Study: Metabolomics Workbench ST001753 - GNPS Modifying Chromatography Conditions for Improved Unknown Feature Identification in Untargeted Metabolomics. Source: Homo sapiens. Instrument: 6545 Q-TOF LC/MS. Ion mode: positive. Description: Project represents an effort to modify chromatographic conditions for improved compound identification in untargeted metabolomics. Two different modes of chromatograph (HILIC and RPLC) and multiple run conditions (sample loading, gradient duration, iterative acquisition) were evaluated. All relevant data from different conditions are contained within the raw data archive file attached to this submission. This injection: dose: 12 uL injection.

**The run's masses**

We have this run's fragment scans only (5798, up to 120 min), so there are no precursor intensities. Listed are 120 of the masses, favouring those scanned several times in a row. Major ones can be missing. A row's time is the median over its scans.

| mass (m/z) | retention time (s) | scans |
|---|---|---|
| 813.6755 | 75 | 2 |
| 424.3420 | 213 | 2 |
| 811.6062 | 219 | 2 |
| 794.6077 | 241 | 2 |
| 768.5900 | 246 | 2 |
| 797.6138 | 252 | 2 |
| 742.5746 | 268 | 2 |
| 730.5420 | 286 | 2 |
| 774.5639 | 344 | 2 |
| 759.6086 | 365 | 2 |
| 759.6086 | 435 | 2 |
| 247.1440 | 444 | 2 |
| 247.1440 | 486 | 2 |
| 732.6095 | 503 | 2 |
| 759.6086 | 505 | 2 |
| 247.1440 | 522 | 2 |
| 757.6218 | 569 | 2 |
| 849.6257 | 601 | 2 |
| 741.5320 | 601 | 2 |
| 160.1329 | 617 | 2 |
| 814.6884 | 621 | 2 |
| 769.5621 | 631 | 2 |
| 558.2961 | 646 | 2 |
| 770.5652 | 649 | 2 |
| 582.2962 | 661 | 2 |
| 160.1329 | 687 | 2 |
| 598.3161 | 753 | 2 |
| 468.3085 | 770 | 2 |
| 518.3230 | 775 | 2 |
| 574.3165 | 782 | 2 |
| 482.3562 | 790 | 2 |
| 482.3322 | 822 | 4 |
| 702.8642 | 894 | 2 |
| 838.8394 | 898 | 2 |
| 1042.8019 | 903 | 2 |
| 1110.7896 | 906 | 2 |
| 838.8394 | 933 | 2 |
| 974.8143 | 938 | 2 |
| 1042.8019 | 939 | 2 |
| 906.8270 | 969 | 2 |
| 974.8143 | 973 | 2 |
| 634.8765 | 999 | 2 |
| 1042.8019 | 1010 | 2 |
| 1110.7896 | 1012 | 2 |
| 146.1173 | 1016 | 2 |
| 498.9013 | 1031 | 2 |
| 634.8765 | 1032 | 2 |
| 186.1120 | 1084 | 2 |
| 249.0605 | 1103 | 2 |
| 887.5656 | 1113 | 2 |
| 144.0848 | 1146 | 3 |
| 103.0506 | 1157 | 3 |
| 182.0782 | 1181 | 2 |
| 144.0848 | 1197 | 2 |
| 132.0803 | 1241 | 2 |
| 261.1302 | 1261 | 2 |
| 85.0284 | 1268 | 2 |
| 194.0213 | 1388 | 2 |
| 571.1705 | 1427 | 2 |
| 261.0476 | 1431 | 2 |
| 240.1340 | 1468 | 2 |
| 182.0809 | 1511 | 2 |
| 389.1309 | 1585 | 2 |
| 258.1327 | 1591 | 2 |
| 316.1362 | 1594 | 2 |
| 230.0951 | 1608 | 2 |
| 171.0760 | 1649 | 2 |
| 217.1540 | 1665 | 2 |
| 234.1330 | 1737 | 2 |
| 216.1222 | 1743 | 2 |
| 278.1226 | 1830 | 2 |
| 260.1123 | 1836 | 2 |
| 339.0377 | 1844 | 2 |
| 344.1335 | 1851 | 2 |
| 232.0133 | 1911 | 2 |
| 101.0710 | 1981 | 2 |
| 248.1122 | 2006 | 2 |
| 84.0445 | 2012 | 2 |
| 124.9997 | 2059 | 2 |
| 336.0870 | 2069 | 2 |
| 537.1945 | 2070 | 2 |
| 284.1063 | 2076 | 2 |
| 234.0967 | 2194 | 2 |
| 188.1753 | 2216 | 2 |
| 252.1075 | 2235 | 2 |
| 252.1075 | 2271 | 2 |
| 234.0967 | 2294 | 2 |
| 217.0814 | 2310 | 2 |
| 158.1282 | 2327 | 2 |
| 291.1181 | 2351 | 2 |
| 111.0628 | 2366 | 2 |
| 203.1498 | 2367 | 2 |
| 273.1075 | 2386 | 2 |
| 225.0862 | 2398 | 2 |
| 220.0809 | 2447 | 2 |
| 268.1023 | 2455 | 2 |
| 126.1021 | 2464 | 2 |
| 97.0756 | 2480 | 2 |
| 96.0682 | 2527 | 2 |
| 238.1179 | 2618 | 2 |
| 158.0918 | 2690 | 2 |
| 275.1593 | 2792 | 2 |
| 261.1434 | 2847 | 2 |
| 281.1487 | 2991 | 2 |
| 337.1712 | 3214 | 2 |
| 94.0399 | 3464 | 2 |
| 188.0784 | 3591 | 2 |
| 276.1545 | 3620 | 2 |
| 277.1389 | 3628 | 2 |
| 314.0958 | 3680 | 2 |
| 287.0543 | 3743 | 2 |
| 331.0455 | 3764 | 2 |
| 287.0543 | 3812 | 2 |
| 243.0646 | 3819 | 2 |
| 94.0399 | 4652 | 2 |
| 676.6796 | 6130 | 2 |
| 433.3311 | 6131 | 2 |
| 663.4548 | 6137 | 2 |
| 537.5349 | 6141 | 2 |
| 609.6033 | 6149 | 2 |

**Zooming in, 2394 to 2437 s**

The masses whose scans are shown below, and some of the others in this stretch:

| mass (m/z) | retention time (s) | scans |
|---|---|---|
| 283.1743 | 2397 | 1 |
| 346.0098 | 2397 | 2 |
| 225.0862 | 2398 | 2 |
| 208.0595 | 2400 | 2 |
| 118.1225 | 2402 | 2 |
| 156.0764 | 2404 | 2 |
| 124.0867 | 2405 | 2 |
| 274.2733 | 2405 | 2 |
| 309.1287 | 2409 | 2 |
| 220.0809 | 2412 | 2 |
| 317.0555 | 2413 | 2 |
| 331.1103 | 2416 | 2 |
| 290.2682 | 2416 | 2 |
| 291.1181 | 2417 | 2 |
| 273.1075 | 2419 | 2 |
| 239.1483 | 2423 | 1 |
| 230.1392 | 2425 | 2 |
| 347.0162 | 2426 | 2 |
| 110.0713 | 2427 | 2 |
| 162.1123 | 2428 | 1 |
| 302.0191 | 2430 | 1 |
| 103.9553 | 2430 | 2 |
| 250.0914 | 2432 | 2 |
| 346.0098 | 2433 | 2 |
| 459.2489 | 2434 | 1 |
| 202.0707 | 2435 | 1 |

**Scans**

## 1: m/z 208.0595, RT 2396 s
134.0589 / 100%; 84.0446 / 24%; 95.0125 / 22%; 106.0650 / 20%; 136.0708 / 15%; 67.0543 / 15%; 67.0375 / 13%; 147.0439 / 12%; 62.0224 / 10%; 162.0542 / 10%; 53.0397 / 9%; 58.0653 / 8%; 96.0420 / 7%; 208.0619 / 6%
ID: Tentative composition C10H10NO4+. (p = 0.86).
Peak formulas, by exact mass: 208.0619 = precursor; 162.0542 = C9H8NO2+; 147.0439 = C9H7O2+; 134.0589 = C8H8NO+; 106.0650 = C7H8N+; 95.0125 = C5H3O2+; 84.0446 = C4H6NO+; 67.0543 = C5H7+

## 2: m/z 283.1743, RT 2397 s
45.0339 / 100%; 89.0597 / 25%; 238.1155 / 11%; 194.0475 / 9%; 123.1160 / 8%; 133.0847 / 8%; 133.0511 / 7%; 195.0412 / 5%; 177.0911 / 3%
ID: [M+H]+ of C12H26O7; best candidate, uncertain: Hexaethylene glycol, OCCOCCOCCOCCOCCOCCO. (p = 0.67). Class: Organooxygen compounds.
Peak formulas, by exact mass: 123.1160 = C9H15+; 89.0597 = C4H9O2+; 45.0339 = C2H5O+
Ranked candidates for C12H26O7 [M+H]+: Hexaethylene glycol, OCCOCCOCCOCCOCCOCCO: 0.67; something else: 0.33

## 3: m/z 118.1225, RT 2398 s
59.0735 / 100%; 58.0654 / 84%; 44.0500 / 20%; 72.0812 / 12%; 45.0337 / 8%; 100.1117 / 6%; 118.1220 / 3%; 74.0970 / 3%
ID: Likely N,N-Diethylethanolamine, CCN(CC)CCO (C6H15NO, [M+H]+). (p = 0.80). Class: Organonitrogen compounds.
Peak formulas, by exact mass: 118.1220 = precursor; 100.1117 = C6H14N+; 72.0812 = C4H10N+; 58.0654 = C3H8N+; 45.0337 = C2H5O+; 44.0500 = C2H6N+
Ranked candidates for C6H15NO [M+H]+: N,N-Diethylethanolamine, CCN(CC)CCO: 0.80; something else: 0.20

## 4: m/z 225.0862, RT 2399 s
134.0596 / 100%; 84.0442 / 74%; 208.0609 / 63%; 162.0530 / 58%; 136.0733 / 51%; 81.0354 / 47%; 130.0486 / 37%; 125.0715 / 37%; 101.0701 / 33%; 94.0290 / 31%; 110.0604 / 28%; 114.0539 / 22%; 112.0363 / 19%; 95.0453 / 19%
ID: C10H13N2O4+; most likely C10H12N2O4 as [M+H]+. No structure assigned. (p = 0.91). Class: Carboxylic acids and derivatives.
Peak formulas, by exact mass: 208.0609 = C10H10NO4+; 134.0596 = C8H8NO+; 125.0715 = C6H9N2O+; 114.0539 = C5H8NO2+; 110.0604 = C6H8NO+; 101.0701 = C4H9N2O+; 94.0290 = C5H4NO+; 84.0442 = C4H6NO+
Ranked candidates for C10H12N2O4 [M+H]+: NC(=O)CCC(N=Cc1ccco1)C(=O)O (in silico): 0.19; something else: 0.81

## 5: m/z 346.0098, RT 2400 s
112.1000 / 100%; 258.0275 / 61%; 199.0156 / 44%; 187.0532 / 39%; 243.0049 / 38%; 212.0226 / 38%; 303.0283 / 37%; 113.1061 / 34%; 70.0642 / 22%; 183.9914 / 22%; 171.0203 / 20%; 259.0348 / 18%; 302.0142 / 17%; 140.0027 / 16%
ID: Low-mass fragments fit 70.0642 C4H8N+.

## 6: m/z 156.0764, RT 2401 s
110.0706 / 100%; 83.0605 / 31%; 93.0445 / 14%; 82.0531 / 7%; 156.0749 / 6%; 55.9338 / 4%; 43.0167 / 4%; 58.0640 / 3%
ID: histidine, NC(Cc1c[nH]cn1)C(=O)O; C6H9N3O2, [M+H]+. No standard was run. (p = 0.92). Class: Carboxylic acids and derivatives.
Peak formulas, by exact mass: 156.0749 = precursor; 110.0706 = C5H8N3+ histidine immonium; 93.0445 = C5H5N2+; 83.0605 = C4H7N2+ (piece *Cc1c[nH]cn1)
Ranked candidates for C6H9N3O2 [M+H]+: histidine, NC(Cc1c[nH]cn1)C(=O)O: 0.92; something else: 0.08

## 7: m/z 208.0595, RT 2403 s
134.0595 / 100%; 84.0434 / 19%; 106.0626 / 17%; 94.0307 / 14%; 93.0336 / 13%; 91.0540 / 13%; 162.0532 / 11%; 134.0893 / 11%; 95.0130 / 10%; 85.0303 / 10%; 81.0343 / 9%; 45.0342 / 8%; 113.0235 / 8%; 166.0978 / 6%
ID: Elutes with scan 4, and together they fit one molecule, C10H12N2O4, as [M+H]+ there and [M+H-NH3]+ here. The ion is then C10H10NO4+.
Peak formulas, by exact mass: 134.0595 = C8H8NO+; 113.0235 = C5H5O3+; 95.0130 = C5H3O2+; 93.0336 = C6H5O+; 91.0540 = C7H7+; 84.0434 = C4H6NO+; 81.0343 = C5H5O+; 45.0342 = C2H5O+

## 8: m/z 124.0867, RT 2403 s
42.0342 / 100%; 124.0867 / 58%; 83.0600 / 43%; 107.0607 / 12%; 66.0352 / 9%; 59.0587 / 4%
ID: Ion formula C6H10N3+; adduct and structure open. (p = 1.00).
Peak formulas, by exact mass: 124.0867 = precursor; 107.0607 = C6H7N2+; 83.0600 = C4H7N2+; 42.0342 = C2H4N+

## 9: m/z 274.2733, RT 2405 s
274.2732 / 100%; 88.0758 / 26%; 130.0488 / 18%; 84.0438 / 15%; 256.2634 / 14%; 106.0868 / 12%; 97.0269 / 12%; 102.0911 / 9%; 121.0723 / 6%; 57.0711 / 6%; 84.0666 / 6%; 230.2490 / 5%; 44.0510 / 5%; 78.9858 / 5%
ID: Tentatively Lauryldiethanolamine, CCCCCCCCCCCCN(CCO)CCO or a related isomer (C16H35NO2, [M+H]+).

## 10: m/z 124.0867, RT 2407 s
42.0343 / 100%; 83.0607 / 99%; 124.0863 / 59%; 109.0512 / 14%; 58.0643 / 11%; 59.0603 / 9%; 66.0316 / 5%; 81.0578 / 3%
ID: Ion formula C6H10N3+; adduct and structure open. (p = 0.98).
Peak formulas, by exact mass: 124.0863 = precursor; 83.0607 = C4H7N2+; 59.0603 = C2H7N2+; 58.0643 = C3H8N+; 42.0343 = C2H4N+

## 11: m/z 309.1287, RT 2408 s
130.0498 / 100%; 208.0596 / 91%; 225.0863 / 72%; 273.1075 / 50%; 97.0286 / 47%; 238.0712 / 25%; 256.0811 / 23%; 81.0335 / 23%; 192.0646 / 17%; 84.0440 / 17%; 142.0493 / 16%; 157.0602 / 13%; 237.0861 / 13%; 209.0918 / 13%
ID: C11H21N2O8+; most likely C11H20N2O8 as [M+H]+. No structure assigned. (p = 0.99).
Peak formulas, by exact mass: 273.1075 = C11H17N2O6+; 256.0811 = C11H14NO6+; 238.0712 = C11H12NO5+; 237.0861 = C11H13N2O4+; 225.0863 = C10H13N2O4+; 209.0918 = C10H13N2O3+; 208.0596 = C10H10NO4+; 192.0646 = C10H10NO3+; 157.0602 = C6H9N2O3+; 142.0493 = C6H8NO3+; 130.0498 = C5H8NO3+; 97.0286 = C5H5O2+; 84.0440 = C4H6NO+; 81.0335 = C5H5O+
Ranked candidates for C11H20N2O8 [M+H]+: NC(=O)CCC(NCC(=O)C(O)C(O)C(O)CO)C(=O)O: 0.45; NC(=O)CCC(NC(C=O)C(O)C(O)C(O)CO)C(=O)O (in silico): 0.03; something else: 0.52

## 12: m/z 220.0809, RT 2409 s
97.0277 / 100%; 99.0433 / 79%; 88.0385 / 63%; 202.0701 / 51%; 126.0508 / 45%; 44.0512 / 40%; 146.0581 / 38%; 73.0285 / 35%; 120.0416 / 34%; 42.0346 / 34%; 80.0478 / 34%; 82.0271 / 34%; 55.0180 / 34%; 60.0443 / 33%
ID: C8H14NO6+; most likely C8H13NO6 as [M+H]+. No structure assigned. (p = 0.84).
Peak formulas, by exact mass: 202.0701 = C8H12NO5+; 99.0433 = C5H7O2+; 97.0277 = C5H5O2+; 88.0385 = C3H6NO2+; 73.0285 = C3H5O2+; 60.0443 = C2H6NO+; 55.0180 = C3H3O+; 42.0346 = C2H4N+

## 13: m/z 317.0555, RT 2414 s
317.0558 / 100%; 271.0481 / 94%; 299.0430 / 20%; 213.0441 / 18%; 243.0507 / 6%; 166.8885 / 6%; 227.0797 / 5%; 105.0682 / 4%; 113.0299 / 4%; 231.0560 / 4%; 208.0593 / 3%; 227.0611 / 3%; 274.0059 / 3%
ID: Ranked ion formulas (unconfirmed): C10H13N4O6S+ 0.10.

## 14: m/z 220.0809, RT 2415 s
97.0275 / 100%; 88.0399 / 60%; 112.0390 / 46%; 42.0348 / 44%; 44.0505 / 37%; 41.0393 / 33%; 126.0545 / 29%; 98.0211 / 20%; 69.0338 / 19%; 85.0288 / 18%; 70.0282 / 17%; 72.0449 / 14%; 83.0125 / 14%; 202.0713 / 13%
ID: Ion formula C8H14NO6+; adduct and structure open. (p = 0.92).
Peak formulas, by exact mass: 202.0713 = C8H12NO5+; 126.0545 = C6H8NO2+; 112.0390 = C5H6NO2+; 97.0275 = C5H5O2+; 88.0399 = C3H6NO2+; 85.0288 = C4H5O2+; 83.0125 = C4H3O2+; 72.0449 = C3H6NO+; 70.0282 = C3H4NO+; 69.0338 = C4H5O+; 42.0348 = C2H4N+; 41.0393 = C3H5+

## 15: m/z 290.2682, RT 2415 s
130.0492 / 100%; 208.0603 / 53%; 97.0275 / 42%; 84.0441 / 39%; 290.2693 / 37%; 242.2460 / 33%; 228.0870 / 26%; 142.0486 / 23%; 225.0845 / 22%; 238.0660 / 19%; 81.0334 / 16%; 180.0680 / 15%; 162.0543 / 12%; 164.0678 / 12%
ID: Tentative composition C16H36NO3+.

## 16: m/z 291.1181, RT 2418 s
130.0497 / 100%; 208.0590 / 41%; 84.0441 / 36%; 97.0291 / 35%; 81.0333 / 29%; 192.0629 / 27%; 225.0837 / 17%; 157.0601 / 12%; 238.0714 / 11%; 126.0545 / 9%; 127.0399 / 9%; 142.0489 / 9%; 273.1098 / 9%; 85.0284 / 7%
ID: C11H19N2O7+; most likely C11H18N2O7 as [M+H]+. No structure assigned. (p = 0.72).
Peak formulas, by exact mass: 238.0714 = C11H12NO5+; 208.0590 = C10H10NO4+; 157.0601 = C6H9N2O3+; 142.0489 = C6H8NO3+; 130.0497 = C5H8NO3+; 127.0399 = C6H7O3+; 126.0545 = C6H8NO2+; 97.0291 = C5H5O2+; 85.0284 = C4H5O2+; 84.0441 = C4H6NO+; 81.0333 = C5H5O+
Ranked candidates: Chrysopine, NC(=O)CCC1NCC2(OCC(O)C(O)C2O)OC1=O as [M+H]+: 0.25; NC(=O)CCC(NCC(=O)C(O)C(O)C(O)CO)C(=O)O as [M+H-H2O]+: 0.21; something else: 0.54

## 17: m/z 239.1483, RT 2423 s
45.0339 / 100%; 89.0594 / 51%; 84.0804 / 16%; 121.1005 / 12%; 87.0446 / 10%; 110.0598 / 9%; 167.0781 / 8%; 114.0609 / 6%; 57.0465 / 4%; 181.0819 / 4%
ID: Low-mass fragments fit 89.0594 C4H9O2+, 84.0804 C5H10N+, 45.0339 C2H5O+.

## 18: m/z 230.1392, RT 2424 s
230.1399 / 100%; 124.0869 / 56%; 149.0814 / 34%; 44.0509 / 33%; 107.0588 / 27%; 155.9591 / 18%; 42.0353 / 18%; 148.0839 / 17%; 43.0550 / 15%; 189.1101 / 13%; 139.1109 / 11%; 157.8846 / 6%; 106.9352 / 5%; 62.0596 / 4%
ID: Ion formula C12H16N5+; adduct and structure open. This scan alone may not settle the call.

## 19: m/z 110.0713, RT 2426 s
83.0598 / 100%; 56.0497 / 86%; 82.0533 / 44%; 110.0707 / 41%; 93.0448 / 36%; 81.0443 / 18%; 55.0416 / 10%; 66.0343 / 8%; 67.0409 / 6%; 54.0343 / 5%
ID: C5H8N3+; most likely C5H7N3 as [M+H]+. No structure assigned. (p = 0.88).
Peak formulas, by exact mass: 110.0707 = precursor; 93.0448 = C5H5N2+; 83.0598 = C4H7N2+; 81.0443 = C4H5N2+; 66.0343 = C4H4N+; 56.0497 = C3H6N+; 54.0343 = C3H4N+
Ranked candidates for C5H7N3 [M+H]+: 2-(1H-imidazol-5-yl)ethenamine, NC=Cc1cnc[nH]1: 0.07; 3,4-diaminopyridine, N=c1cc[nH]cc1N: 0.04; something else: 0.89

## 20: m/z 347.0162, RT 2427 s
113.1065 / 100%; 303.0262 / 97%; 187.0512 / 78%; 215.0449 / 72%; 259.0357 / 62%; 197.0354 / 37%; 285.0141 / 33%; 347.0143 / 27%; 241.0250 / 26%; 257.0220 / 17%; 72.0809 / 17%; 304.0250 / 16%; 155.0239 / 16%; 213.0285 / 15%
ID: Mass differences fit CO2 to 303.0262. Low-mass fragments fit 113.1065 C6H13N2+, 72.0809 C4H10N+.

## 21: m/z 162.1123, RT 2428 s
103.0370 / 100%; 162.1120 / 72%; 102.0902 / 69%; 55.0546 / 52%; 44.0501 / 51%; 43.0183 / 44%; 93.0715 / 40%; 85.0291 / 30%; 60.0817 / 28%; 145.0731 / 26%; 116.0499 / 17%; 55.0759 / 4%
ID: Ion formula C7H16NO3+; adduct and structure open. (p = 1.00). Class: Organonitrogen compounds.
Peak formulas, by exact mass: 162.1120 = precursor; 102.0902 = C5H12NO+; 85.0291 = C4H5O2+; 60.0817 = C3H10N+; 55.0546 = C4H7+; 44.0501 = C2H6N+; 43.0183 = C2H3O+

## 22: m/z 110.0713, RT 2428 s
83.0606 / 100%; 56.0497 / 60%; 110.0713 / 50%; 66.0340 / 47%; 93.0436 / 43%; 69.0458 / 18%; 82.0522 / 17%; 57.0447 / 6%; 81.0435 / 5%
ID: C5H8N3+; most likely C5H7N3 as [M+H]+. No structure assigned. (p = 0.87).
Peak formulas, by exact mass: 110.0713 = precursor; 93.0436 = C5H5N2+; 83.0606 = C4H7N2+; 66.0340 = C4H4N+; 57.0447 = C2H5N2+; 56.0497 = C3H6N+
Ranked candidates for C5H7N3 [M+H]+: 2-(1H-imidazol-5-yl)ethenamine, NC=Cc1cnc[nH]1: 0.06; 3,4-diaminopyridine, N=c1cc[nH]cc1N: 0.04; something else: 0.90

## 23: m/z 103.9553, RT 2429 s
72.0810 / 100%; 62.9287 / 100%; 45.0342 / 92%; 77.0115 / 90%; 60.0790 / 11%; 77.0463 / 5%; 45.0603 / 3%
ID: No confident match or formula.

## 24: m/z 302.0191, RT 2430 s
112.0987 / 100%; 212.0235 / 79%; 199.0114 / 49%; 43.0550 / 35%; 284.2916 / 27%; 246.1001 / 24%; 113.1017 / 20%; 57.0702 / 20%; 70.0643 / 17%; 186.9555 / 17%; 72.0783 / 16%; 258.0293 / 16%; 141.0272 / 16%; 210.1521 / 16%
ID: Mass differences fit CO2 to 258.0293. Low-mass fragments fit 70.0643 C4H8N+, 57.0702 C4H9+, 43.0550 C3H7+.

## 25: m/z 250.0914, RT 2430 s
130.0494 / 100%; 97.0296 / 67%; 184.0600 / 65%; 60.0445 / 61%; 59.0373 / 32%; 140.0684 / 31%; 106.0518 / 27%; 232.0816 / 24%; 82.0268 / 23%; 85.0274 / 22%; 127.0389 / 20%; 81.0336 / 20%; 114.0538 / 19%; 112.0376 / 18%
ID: Ion formula C9H16NO7+; adduct and structure open. (p = 0.95).
Peak formulas, by exact mass: 232.0816 = C9H14NO6+; 184.0600 = C8H10NO4+; 130.0494 = C5H8NO3+; 127.0389 = C6H7O3+; 85.0274 = C4H5O2+; 81.0336 = C5H5O+; 60.0445 = C2H6NO+
Ranked candidates for C9H17NO8 [M+H-H2O]+: NC(CO)C(=O)OC1C(O)OC(CO)C(O)C1O (in silico): 0.05; NC(CO)C(=O)OC(C=O)C(O)C(O)C(O)CO: 0.05; something else: 0.90

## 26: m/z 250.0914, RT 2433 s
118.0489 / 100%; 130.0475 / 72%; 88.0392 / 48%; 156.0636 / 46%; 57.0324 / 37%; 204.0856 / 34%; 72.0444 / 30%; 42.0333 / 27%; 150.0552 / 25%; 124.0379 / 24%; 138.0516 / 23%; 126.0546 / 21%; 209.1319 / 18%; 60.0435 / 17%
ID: Tentative composition C9H16NO7+. (p = 0.86).
Peak formulas, by exact mass: 204.0856 = C8H14NO5+; 150.0552 = C8H8NO2+; 126.0546 = C6H8NO2+; 118.0489 = C4H8NO3+; 88.0392 = C3H6NO2+; 72.0444 = C3H6NO+; 60.0435 = C2H6NO+; 57.0324 = C3H5O+; 42.0333 = C2H4N+
Ranked candidates for C9H17NO8 [M+H-H2O]+: Neuraminic acid, NC1C(O)CC(O)(C(=O)O)OC1C(O)C(O)CO: 0.25; something else: 0.75

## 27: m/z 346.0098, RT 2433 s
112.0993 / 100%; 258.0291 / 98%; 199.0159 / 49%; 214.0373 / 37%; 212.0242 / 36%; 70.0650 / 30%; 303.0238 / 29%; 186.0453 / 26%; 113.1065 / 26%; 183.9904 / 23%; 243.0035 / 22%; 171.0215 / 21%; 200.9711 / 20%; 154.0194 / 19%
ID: Low-mass fragments fit 113.1065 C6H13N2+, 70.0650 C4H8N+.

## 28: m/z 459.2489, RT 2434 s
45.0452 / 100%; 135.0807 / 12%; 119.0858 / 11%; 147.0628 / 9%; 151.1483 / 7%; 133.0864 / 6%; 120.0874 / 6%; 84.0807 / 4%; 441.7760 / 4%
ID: Low-mass fragments fit 151.1483 C11H19+, 135.0807 C9H11O+, 133.0864 C6H13O3+, 119.0858 C9H11+.

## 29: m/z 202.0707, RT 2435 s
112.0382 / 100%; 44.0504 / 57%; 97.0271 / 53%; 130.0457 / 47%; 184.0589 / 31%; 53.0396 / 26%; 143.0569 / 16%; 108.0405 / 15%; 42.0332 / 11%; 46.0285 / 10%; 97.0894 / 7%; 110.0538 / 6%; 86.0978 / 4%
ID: Tentative composition C8H12NO5+. (p = 0.88).
Peak formulas, by exact mass: 112.0382 = C5H6NO2+; 53.0396 = C4H5+; 46.0285 = CH4NO+; 44.0504 = C2H6N+; 42.0332 = C2H4N+

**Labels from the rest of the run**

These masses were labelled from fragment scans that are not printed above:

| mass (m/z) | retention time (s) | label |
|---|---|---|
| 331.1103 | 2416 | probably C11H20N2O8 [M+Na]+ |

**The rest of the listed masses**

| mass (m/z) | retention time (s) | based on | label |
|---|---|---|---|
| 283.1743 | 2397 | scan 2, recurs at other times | tentatively Hexaethylene glycol, C12H26O7 [M+H]+, usually a lab contaminant (perhaps background, or a peak's tail) |
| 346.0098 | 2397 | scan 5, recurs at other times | unknown (perhaps background, or a peak's tail) |
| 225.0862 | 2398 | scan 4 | probably C10H12N2O4 [M+H]+ |
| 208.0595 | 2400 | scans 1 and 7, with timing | probably [M+H-NH3]+ of the molecule that gives 225.0862 (C10H12N2O4) |
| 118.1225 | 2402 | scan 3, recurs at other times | likely N,N-Diethylethanolamine, C6H15NO [M+H]+, usually a lab contaminant (perhaps background, or a peak's tail) |
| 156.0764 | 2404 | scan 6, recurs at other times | histidine, C6H9N3O2 [M+H]+ (perhaps background, or a peak's tail) |
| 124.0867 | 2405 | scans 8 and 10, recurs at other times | C6H10N3+ (perhaps background, or a peak's tail) |
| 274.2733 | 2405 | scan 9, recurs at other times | tentatively Lauryldiethanolamine or an isomer, C16H35NO2 [M+H]+, usually a lab contaminant (perhaps background, or a peak's tail) |
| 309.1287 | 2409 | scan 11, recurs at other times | probably C11H20N2O8 [M+H]+ (perhaps background, or a peak's tail) |
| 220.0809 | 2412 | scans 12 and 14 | probably C8H13NO6 [M+H]+ |
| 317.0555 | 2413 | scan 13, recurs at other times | unknown (perhaps background, or a peak's tail) |
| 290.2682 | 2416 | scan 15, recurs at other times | tentatively C16H36NO3+ (perhaps background, or a peak's tail) |
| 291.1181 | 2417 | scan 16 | probably C11H18N2O7 [M+H]+ |
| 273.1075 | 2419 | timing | probably [M+H-H2O]+ of the molecule that gives 291.1181 (C11H18N2O7) |
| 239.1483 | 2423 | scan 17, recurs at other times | unknown (perhaps background, or a peak's tail) |
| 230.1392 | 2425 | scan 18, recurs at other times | probably C12H16N5+ (perhaps background, or a peak's tail) |
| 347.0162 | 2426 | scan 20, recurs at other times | unknown (perhaps background, or a peak's tail) |
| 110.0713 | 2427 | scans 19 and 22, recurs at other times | probably C5H7N3 [M+H]+ (perhaps background, or a peak's tail) |
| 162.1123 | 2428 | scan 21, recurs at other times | C7H16NO3+ (perhaps background, or a peak's tail) |
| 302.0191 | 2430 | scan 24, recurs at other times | unknown (perhaps background, or a peak's tail) |
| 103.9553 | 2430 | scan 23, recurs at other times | unknown (perhaps background, or a peak's tail) |
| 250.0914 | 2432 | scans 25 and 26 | C9H16NO7+ |
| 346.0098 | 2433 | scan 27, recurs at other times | unknown (perhaps background, or a peak's tail) |
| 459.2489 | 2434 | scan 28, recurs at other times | unknown (perhaps background, or a peak's tail) |
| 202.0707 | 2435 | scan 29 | tentatively C8H12NO5+ |

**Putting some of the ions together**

- At 2398 s, 2 masses probably come from one molecule, C10H12N2O4: 225.0862 [M+H]+ and 208.0595 [M+H-NH3]+.
- At 2417 s, 2 masses probably come from one molecule, C11H18N2O7: 291.1181 [M+H]+ and 273.1075 [M+H-H2O]+.